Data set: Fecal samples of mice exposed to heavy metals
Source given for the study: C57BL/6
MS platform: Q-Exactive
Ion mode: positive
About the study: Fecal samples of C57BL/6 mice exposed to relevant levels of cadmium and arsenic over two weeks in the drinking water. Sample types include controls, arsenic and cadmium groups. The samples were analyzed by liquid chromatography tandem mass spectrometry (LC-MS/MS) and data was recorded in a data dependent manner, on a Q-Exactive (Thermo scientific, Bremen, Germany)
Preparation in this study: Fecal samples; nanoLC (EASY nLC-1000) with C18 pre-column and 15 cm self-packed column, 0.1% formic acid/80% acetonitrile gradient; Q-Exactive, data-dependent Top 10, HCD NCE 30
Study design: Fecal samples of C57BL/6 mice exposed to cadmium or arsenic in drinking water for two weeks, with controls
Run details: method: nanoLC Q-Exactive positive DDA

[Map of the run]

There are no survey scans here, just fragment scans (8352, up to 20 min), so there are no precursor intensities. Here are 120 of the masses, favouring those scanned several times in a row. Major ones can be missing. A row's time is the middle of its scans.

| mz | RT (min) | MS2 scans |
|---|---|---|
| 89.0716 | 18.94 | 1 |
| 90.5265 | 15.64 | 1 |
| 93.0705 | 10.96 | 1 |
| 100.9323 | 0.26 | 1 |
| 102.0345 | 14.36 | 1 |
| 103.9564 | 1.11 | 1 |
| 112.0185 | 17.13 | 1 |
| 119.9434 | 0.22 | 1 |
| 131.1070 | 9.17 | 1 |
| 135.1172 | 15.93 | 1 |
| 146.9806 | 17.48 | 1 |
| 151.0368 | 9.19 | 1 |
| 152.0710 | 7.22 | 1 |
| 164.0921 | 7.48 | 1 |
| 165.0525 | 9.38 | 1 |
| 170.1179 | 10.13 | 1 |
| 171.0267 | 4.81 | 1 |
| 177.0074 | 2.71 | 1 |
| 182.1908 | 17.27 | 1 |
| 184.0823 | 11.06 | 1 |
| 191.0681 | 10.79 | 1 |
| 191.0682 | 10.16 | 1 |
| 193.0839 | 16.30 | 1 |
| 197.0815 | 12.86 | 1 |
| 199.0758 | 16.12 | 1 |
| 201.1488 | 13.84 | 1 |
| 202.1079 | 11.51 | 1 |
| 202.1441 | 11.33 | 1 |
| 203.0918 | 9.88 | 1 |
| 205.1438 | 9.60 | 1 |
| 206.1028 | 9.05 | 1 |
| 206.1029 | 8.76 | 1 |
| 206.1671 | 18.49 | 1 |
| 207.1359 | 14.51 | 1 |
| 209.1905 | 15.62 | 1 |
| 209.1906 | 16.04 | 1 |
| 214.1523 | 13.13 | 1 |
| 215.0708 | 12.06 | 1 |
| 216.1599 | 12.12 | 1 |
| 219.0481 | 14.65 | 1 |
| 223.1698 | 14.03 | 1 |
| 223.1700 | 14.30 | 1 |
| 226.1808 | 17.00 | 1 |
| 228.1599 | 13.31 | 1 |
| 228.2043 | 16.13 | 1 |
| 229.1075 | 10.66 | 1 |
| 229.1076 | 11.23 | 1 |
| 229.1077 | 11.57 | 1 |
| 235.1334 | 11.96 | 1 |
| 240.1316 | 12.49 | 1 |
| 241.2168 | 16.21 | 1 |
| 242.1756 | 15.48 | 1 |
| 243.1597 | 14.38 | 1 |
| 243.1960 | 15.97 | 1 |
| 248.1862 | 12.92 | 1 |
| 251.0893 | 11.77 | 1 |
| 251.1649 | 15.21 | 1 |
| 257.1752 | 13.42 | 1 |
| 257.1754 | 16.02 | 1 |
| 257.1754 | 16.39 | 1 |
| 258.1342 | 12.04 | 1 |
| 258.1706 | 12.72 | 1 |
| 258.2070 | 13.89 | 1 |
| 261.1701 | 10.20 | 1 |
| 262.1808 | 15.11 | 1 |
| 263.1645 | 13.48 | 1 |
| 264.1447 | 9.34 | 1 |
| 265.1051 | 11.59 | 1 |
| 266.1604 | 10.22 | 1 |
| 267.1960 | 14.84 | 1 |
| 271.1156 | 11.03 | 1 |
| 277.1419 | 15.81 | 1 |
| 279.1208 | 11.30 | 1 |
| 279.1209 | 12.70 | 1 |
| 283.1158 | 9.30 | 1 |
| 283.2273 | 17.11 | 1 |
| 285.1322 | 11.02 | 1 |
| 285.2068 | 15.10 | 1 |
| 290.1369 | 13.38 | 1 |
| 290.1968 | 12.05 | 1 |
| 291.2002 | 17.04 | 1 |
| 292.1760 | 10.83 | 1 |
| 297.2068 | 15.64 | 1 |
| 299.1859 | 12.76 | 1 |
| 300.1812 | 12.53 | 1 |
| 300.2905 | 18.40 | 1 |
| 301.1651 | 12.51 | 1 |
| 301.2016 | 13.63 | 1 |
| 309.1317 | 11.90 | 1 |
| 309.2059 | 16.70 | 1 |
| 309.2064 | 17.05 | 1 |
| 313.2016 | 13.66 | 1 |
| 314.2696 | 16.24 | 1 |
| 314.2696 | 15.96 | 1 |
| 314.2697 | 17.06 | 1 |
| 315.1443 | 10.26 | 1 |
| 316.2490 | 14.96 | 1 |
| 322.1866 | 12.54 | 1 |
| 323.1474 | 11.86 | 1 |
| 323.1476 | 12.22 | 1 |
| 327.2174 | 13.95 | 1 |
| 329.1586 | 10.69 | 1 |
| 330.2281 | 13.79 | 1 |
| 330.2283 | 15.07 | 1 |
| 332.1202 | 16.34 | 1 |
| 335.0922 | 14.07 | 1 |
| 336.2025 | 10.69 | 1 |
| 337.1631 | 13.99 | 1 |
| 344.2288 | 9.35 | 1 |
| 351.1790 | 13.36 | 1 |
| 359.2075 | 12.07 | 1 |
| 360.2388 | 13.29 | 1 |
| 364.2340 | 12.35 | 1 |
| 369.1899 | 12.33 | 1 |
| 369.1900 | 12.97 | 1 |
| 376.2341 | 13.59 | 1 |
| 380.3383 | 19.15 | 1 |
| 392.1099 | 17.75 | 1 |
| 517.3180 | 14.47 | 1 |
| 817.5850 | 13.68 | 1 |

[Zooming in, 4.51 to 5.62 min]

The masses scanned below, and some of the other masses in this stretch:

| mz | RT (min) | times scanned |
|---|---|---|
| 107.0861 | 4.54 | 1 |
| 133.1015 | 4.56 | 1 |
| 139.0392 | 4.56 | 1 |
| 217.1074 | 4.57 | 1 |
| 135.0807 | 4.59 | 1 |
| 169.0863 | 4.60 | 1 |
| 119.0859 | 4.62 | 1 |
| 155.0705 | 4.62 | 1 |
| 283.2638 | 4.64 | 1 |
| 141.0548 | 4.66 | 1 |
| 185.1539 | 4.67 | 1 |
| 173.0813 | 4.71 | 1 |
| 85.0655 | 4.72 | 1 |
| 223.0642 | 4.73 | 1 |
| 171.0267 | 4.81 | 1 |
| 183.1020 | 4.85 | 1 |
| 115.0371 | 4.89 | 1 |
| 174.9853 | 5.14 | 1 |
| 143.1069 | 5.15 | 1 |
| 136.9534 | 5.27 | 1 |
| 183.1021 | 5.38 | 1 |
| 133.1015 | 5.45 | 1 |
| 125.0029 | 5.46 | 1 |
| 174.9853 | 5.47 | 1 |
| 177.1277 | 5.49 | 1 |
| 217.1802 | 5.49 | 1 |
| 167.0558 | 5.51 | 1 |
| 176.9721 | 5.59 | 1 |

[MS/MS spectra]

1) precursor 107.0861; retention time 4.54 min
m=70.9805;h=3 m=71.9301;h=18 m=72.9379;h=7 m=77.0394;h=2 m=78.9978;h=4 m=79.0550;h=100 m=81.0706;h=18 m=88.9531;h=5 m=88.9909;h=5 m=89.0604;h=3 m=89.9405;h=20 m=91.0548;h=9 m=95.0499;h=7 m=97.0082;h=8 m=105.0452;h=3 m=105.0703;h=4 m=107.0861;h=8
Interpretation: Composition C8H11+; not identified further. Possibly formed in the source. Estimated probability 0.93.
Assigned peaks:
107.0861 C8H11+ (precursor)
91.0548 C7H7+ loss of CH4
81.0706 C6H9+ loss of C2H2
79.0550 C6H7+ loss of C2H4

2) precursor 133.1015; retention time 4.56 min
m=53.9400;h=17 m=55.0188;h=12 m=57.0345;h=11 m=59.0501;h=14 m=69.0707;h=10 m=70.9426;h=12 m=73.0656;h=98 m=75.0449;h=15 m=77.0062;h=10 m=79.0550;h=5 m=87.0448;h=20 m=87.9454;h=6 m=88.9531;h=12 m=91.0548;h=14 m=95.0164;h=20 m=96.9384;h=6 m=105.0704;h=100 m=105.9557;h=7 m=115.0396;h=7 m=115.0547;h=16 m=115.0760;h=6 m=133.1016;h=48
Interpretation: Composition C10H13+; not identified further.

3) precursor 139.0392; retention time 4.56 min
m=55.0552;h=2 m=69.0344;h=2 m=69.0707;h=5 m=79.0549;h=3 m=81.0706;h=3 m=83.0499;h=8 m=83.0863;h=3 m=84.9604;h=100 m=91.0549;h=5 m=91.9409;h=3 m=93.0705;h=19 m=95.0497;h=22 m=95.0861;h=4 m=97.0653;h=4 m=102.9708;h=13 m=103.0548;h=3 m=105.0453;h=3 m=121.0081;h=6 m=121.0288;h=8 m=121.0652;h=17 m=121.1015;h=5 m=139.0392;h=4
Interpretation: C7H7O3+; most likely C7H6O3 as [M+H]+. No structure assigned. Much of the strong signal is not assigned to this ion.

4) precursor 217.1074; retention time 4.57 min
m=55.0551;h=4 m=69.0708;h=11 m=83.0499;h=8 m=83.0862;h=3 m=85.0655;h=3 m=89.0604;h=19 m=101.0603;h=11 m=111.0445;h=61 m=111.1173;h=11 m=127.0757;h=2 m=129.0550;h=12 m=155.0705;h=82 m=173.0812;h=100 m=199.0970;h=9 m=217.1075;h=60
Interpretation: Tentatively Lactone G (AA-DEG), O=C1CCCCC(=O)OCCOCCO1 (C10H16O5, [M+H]+). Estimated probability 0.62.
Chance of each structure for C10H16O5 [M+H]+:
Lactone G (AA-DEG), O=C1CCCCC(=O)OCCOCCO1 (62%)
something else (38%)
Assigned peaks:
217.1075 C10H17O5+ (precursor)
199.0970 C10H15O4+ loss of H2O
173.0812 C8H13O4+ loss of C2H4O
155.0705 C8H11O3+ loss of C2H6O2
129.0550 C6H9O3+ loss of C4H8O2
111.1173 C8H15+
111.0445 C6H7O2+
101.0603 C5H9O2+
89.0604 C4H9O2+
83.0499 C5H7O+
69.0708 C5H9+
55.0551 C4H7+

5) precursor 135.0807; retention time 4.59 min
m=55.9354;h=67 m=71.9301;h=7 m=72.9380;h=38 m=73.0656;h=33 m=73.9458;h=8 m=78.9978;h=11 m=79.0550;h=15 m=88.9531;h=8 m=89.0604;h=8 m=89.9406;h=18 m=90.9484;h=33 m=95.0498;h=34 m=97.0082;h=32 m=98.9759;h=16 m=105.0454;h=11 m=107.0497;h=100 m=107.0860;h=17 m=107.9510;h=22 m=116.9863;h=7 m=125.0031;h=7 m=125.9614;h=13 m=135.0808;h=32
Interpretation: Composition C9H11O+; not identified further. A better scan would help confirm this. Much of the strong signal is not assigned to this ion.

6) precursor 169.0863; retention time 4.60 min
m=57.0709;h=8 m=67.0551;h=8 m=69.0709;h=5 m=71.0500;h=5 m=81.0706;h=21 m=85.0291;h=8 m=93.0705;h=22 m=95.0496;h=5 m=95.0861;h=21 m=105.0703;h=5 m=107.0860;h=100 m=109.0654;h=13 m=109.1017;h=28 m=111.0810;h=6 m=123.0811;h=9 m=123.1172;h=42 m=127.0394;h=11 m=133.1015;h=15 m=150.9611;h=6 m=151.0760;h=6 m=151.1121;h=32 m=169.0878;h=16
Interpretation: C9H13O3+; most likely C9H12O3 as [M+H]+. No structure assigned. Estimated probability 0.91.
Assigned peaks:
169.0878 C9H13O3+ (precursor)
151.0760 C9H11O2+ loss of H2O
127.0394 C6H7O3+ loss of C3H6
111.0810 C7H11O+ loss of C2H2O2
109.0654 C7H9O+ loss of C2H4O2
107.0860 C8H11+ loss of CH2O3
105.0703 C8H9+ loss of CH2O2 + H2O
95.0861 C7H11+ loss of C2H2O3
95.0496 C6H7O+ loss of C3H6O2
93.0705 C7H9+ loss of C2H4O3
85.0291 C4H5O2+ loss of C5H8O
81.0706 C6H9+ loss of C3H4O3
71.0500 C4H7O+ loss of C5H6O2
69.0709 C5H9+
67.0551 C5H7+
57.0709 C4H9+

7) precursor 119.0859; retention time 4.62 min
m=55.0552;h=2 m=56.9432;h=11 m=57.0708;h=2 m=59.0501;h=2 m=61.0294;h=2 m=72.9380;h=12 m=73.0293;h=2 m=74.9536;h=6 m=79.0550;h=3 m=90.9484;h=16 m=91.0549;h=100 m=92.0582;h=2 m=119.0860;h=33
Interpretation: Composition C9H11+; not identified further. Possibly formed in the source. Estimated probability 0.98.
Assigned peaks:
119.0860 C9H11+ (precursor)
91.0549 C7H7+ loss of C2H4

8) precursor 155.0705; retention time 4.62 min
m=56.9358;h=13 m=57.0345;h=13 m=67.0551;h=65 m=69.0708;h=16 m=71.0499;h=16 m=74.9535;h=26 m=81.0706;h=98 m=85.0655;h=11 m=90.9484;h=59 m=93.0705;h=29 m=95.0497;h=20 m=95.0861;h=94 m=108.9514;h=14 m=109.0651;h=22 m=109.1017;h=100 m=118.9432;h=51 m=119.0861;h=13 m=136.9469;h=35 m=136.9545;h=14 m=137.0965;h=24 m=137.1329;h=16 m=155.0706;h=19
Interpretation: Composition C8H11O3+; not identified further. Possibly formed in the source.

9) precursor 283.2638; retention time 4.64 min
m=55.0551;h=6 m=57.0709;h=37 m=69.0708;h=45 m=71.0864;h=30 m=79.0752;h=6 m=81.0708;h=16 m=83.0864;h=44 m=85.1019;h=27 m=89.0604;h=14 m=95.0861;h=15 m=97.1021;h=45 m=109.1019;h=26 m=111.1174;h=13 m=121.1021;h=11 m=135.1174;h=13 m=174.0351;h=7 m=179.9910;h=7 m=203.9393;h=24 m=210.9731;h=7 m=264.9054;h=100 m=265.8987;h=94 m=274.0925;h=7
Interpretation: Composition C18H35O2+; not identified further. Estimated probability 1.00.
Assigned peaks:
135.1174 C10H15+
121.1021 C9H13+
111.1174 C8H15+
109.1019 C8H13+
97.1021 C7H13+
95.0861 C7H11+
85.1019 C6H13+
83.0864 C6H11+
81.0708 C6H9+
71.0864 C5H11+
69.0708 C5H9+
57.0709 C4H9+
55.0551 C4H7+

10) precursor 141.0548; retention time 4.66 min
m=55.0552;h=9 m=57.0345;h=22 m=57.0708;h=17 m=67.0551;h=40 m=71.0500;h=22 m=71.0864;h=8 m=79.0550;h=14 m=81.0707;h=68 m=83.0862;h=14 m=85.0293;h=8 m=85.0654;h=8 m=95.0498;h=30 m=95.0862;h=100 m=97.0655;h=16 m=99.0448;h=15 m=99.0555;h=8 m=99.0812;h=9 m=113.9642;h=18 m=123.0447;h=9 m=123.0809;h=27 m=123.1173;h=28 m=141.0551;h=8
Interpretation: Composition C7H9O3+; not identified further. Estimated probability 1.00.
Assigned peaks:
141.0551 C7H9O3+ (precursor)
123.0447 C7H7O2+ loss of H2O
99.0448 C5H7O2+ loss of C2H2O
97.0655 C6H9O+ loss of CO2
95.0498 C6H7O+ loss of CH2O2
85.0654 C5H9O+ loss of C2O2
85.0293 C4H5O2+ loss of C3H4O
79.0550 C6H7+ loss of CH2O3
71.0500 C4H7O+ loss of C3H2O2
67.0551 C5H7+ loss of C2H2O3
57.0708 C4H9+ loss of C3O3
57.0345 C3H5O+ loss of C4H4O2
55.0552 C4H7+ loss of C3H2O3

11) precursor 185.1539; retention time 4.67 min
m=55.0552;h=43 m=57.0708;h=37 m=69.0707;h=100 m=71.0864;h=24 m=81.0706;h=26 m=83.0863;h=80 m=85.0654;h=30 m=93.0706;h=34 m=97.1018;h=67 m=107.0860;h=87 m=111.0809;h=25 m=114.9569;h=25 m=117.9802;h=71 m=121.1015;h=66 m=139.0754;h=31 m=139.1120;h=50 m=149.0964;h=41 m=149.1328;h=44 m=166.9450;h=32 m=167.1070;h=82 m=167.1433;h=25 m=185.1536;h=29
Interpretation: Tentatively delta-Undecalactone, CCCCCCC1CCCC(=O)O1 or a related isomer (C11H20O2, [M+H]+). Estimated probability 0.60.
Chance of each structure for C11H20O2 [M+H]+:
delta-Undecalactone, CCCCCCC1CCCC(=O)O1 (16%)
CCCCCCC1(C)CCC(=O)O1 (4%)
something else (80%)
Assigned peaks:
185.1536 C11H21O2+ (precursor)
167.1433 C11H19O+ loss of H2O
149.1328 C11H17+ loss of 2 H2O
139.1120 C9H15O+ loss of C2H6O
121.1015 C9H13+
111.0809 C7H11O+ loss of C4H10O
107.0860 C8H11+
97.1018 C7H13+ loss of C4H8O2
93.0706 C7H9+
85.0654 C5H9O+
83.0863 C6H11+
81.0706 C6H9+
71.0864 C5H11+
69.0707 C5H9+
57.0708 C4H9+
55.0552 C4H7+

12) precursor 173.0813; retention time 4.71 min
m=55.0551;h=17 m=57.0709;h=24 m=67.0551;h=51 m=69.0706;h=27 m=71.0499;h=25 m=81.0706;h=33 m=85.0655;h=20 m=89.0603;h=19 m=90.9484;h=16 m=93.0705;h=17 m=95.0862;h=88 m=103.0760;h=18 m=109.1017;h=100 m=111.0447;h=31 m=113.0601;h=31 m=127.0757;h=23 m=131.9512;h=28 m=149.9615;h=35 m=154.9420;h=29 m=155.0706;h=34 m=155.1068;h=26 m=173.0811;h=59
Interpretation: Composition C8H13O4+; not identified further. Estimated probability 0.99.
Assigned peaks:
173.0811 C8H13O4+ (precursor)
155.0706 C8H11O3+ loss of H2O
127.0757 C7H11O2+ loss of CH2O2
113.0601 C6H9O2+ loss of C2H4O2
111.0447 C6H7O2+ loss of C2H6O2
103.0760 C5H11O2+ loss of C3H2O2
95.0862 C7H11+ loss of CH2O4
93.0705 C7H9+ loss of CH4O4
89.0603 C4H9O2+ loss of C4H4O2
85.0655 C5H9O+ loss of C3H4O3
81.0706 C6H9+ loss of C2H4O4
71.0499 C4H7O+
69.0706 C5H9+
67.0551 C5H7+
57.0709 C4H9+
55.0551 C4H7+

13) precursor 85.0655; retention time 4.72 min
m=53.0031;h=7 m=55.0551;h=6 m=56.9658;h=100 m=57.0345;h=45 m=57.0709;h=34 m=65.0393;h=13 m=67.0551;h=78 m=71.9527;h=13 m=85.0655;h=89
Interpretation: C5H9O+; most likely C5H8O as [M+H]+. No structure assigned. Estimated probability 0.73.
Chance of each structure for C5H8O [M+H]+:
Ethyl vinyl ketone, C=CC(=O)CC (19%)
4-pentenal, C=CCCC=O (4%)
pent-3-en-2-one, CC=CC(C)=O (4%)
something else (73%)
Assigned peaks:
85.0655 C5H9O+ (precursor)
67.0551 C5H7+ loss of H2O
57.0709 C4H9+ loss of CO
57.0345 C3H5O+ loss of C2H4
55.0551 C4H7+ loss of CH2O

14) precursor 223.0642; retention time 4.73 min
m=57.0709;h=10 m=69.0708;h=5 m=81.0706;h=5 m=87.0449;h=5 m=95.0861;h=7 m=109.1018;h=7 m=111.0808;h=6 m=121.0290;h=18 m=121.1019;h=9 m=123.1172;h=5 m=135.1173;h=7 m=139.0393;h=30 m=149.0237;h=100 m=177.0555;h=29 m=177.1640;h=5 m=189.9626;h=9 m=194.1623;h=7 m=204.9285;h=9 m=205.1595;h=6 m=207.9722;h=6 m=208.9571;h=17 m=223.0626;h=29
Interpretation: By mass alone: 95.0861 C7H11+, 87.0449 C4H7O2+, 81.0706 C6H9+, 57.0709 C4H9+.

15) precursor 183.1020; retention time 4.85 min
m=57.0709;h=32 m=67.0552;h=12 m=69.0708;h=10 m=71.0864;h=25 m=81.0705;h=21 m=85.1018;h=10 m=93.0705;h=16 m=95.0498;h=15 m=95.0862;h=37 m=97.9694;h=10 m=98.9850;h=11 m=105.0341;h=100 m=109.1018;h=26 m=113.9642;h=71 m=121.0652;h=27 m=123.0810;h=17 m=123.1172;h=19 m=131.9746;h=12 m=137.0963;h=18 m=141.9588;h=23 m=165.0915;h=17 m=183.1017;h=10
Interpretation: C10H15O3+; most likely C10H14O3 as [M+H]+. No structure assigned. Estimated probability 0.96.
Assigned peaks:
183.1017 C10H15O3+ (precursor)
165.0915 C10H13O2+ loss of H2O
137.0963 C9H13O+ loss of CH2O2
121.0652 C8H9O+ loss of C2H6O2
109.1018 C8H13+ loss of C2H2O3
105.0341 C7H5O+
95.0862 C7H11+ loss of C3H4O3
95.0498 C6H7O+ loss of C4H8O2
93.0705 C7H9+ loss of C3H6O3
85.1018 C6H13+ loss of C4H2O3
81.0705 C6H9+
71.0864 C5H11+
69.0708 C5H9+
67.0552 C5H7+
57.0709 C4H9+

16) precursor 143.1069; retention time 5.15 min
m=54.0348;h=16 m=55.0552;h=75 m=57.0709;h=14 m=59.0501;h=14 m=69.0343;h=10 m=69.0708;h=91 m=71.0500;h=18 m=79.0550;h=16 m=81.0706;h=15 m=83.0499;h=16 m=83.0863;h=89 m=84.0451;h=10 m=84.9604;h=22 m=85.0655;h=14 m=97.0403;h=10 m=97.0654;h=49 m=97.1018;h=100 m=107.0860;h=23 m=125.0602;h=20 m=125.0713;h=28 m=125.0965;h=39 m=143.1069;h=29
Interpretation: C8H15O2+; most likely C8H14O2 as [M+H]+. No structure assigned. Estimated probability 0.84.
Assigned peaks:
143.1069 C8H15O2+ (precursor)
125.0965 C8H13O+ loss of H2O
107.0860 C8H11+ loss of 2 H2O
97.1018 C7H13+ loss of CH2O2
97.0654 C6H9O+ loss of C2H6O
85.0655 C5H9O+ loss of C3H6O
83.0863 C6H11+ loss of C2H4O2
83.0499 C5H7O+ loss of C3H8O
81.0706 C6H9+ loss of C2H6O2
79.0550 C6H7+
71.0500 C4H7O+ loss of C4H8O
69.0708 C5H9+ loss of C3H6O2
69.0343 C4H5O+ loss of C4H10O
59.0501 C3H7O+ loss of C5H8O
57.0709 C4H9+ loss of C4H6O2
55.0552 C4H7+ loss of C4H8O2

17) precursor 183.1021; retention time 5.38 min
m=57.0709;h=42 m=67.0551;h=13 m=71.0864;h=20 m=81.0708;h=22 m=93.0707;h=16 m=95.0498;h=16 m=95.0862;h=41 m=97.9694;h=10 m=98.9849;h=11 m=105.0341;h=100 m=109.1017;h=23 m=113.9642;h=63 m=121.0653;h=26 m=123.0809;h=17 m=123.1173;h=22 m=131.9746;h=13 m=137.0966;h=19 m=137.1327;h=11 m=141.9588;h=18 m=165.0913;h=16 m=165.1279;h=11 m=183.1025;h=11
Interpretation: C10H15O3+; most likely C10H14O3 as [M+H]+. No structure assigned. Estimated probability 0.96.
Assigned peaks:
183.1025 C10H15O3+ (precursor)
165.0913 C10H13O2+ loss of H2O
137.0966 C9H13O+ loss of CH2O2
121.0653 C8H9O+ loss of C2H6O2
109.1017 C8H13+ loss of C2H2O3
105.0341 C7H5O+
95.0862 C7H11+ loss of C3H4O3
95.0498 C6H7O+ loss of C4H8O2
93.0707 C7H9+ loss of C3H6O3
81.0708 C6H9+
71.0864 C5H11+
67.0551 C5H7+
57.0709 C4H9+

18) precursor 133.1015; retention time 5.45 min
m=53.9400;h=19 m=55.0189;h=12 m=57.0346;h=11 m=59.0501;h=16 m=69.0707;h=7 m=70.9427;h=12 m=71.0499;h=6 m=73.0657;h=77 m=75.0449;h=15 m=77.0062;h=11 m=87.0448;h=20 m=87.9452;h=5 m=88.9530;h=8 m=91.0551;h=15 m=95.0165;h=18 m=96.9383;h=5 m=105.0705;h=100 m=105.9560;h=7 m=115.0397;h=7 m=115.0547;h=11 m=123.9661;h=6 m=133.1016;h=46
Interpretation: Composition C10H13+; not identified further.

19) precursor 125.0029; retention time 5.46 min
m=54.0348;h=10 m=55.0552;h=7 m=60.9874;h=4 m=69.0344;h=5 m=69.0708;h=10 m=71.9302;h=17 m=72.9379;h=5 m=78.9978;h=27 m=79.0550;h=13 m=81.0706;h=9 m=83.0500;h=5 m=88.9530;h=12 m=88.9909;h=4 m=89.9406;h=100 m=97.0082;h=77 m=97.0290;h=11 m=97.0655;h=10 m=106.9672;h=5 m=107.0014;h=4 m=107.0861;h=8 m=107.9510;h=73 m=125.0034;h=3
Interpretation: Precursor loses CO to 97.0082, CH2O2 to 78.9978.

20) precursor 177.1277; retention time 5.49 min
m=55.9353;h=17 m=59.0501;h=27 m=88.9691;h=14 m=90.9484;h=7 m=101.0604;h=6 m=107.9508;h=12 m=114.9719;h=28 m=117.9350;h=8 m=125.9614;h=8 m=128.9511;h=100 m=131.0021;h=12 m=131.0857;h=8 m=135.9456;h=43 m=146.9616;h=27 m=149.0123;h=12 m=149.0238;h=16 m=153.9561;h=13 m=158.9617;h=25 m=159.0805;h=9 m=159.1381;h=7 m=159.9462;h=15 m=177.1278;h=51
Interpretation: Best ion formula, uncertain: C12H17O+. This spectrum alone may not be enough to confirm it. Much of the strong signal is not assigned to this ion.

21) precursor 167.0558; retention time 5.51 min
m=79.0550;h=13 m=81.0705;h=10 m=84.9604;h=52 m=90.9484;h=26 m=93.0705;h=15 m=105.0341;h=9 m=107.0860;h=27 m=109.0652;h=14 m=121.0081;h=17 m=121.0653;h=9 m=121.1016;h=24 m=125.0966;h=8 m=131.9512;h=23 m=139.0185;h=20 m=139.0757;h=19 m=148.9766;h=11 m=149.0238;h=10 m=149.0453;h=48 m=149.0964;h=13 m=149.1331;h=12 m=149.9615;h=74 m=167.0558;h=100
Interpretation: Best ion formula, uncertain: C5H11O6+. Another ion of the same compound would help confirm this. Much of the strong signal is not assigned to this ion.

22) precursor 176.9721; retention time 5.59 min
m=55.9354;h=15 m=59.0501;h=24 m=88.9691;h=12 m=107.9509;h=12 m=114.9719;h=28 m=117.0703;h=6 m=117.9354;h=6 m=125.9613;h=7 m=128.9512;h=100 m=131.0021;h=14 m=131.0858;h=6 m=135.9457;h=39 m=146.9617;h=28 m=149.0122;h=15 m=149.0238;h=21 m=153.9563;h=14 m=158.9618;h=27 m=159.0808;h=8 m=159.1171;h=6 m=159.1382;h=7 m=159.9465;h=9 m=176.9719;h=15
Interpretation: Reads as inorganic or metal-containing ion. Estimated probability 0.80.

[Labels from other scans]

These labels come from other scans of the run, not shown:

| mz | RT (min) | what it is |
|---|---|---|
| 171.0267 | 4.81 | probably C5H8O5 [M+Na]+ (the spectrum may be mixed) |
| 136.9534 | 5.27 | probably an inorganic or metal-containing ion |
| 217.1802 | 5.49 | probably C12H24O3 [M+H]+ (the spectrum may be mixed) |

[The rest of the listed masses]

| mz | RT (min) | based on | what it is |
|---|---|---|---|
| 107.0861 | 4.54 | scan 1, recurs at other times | probably C8H11+ (perhaps background, or a peak's tail) |
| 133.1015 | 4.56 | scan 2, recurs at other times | probably C10H13+ (perhaps background, or a peak's tail) |
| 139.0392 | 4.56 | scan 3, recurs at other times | probably C7H6O3 [M+H]+ (the spectrum may be mixed) (perhaps background, or a peak's tail) |
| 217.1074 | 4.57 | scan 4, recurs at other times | tentatively Lactone G (AA-DEG), C10H16O5 [M+H]+, usually a lab contaminant (perhaps background, or a peak's tail) |
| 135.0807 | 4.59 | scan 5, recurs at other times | probably C9H11O+ (the spectrum may be mixed) (perhaps background, or a peak's tail) |
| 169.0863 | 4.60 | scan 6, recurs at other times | probably C9H12O3 [M+H]+ (perhaps background, or a peak's tail) |
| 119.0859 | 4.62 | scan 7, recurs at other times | probably C9H11+ (perhaps background, or a peak's tail) |
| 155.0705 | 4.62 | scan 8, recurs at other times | probably C8H11O3+ (perhaps background, or a peak's tail) |
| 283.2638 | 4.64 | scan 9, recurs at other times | C18H35O2+ (perhaps background, or a peak's tail) |
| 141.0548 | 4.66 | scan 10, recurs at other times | C7H9O3+ (perhaps background, or a peak's tail) |
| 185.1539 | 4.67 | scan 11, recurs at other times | tentatively delta-Undecalactone or an isomer, C11H20O2 [M+H]+ (perhaps background, or a peak's tail) |
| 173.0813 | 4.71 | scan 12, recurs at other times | C8H13O4+ (perhaps background, or a peak's tail) |
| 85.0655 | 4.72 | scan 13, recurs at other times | probably C5H8O [M+H]+ (perhaps background, or a peak's tail) |
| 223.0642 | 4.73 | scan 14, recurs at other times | unassigned (perhaps background, or a peak's tail) |
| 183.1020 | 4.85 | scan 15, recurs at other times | probably C10H14O3 [M+H]+ (perhaps background, or a peak's tail) |
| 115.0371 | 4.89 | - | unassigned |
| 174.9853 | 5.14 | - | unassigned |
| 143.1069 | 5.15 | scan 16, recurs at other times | probably C8H14O2 [M+H]+ (perhaps background, or a peak's tail) |
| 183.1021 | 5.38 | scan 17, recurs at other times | probably C10H14O3 [M+H]+ (perhaps background, or a peak's tail) |
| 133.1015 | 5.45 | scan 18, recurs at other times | probably C10H13+ (perhaps background, or a peak's tail) |
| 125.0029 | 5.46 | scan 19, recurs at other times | unassigned (perhaps background, or a peak's tail) |
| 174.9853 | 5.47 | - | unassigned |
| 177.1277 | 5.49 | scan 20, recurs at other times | tentatively C12H17O+ (the spectrum may be mixed) (perhaps background, or a peak's tail) |
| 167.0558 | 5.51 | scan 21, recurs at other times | tentatively C5H11O6+ (the spectrum may be mixed) (perhaps background, or a peak's tail) |
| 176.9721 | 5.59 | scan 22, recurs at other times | probably an inorganic or metal-containing ion (perhaps background, or a peak's tail) |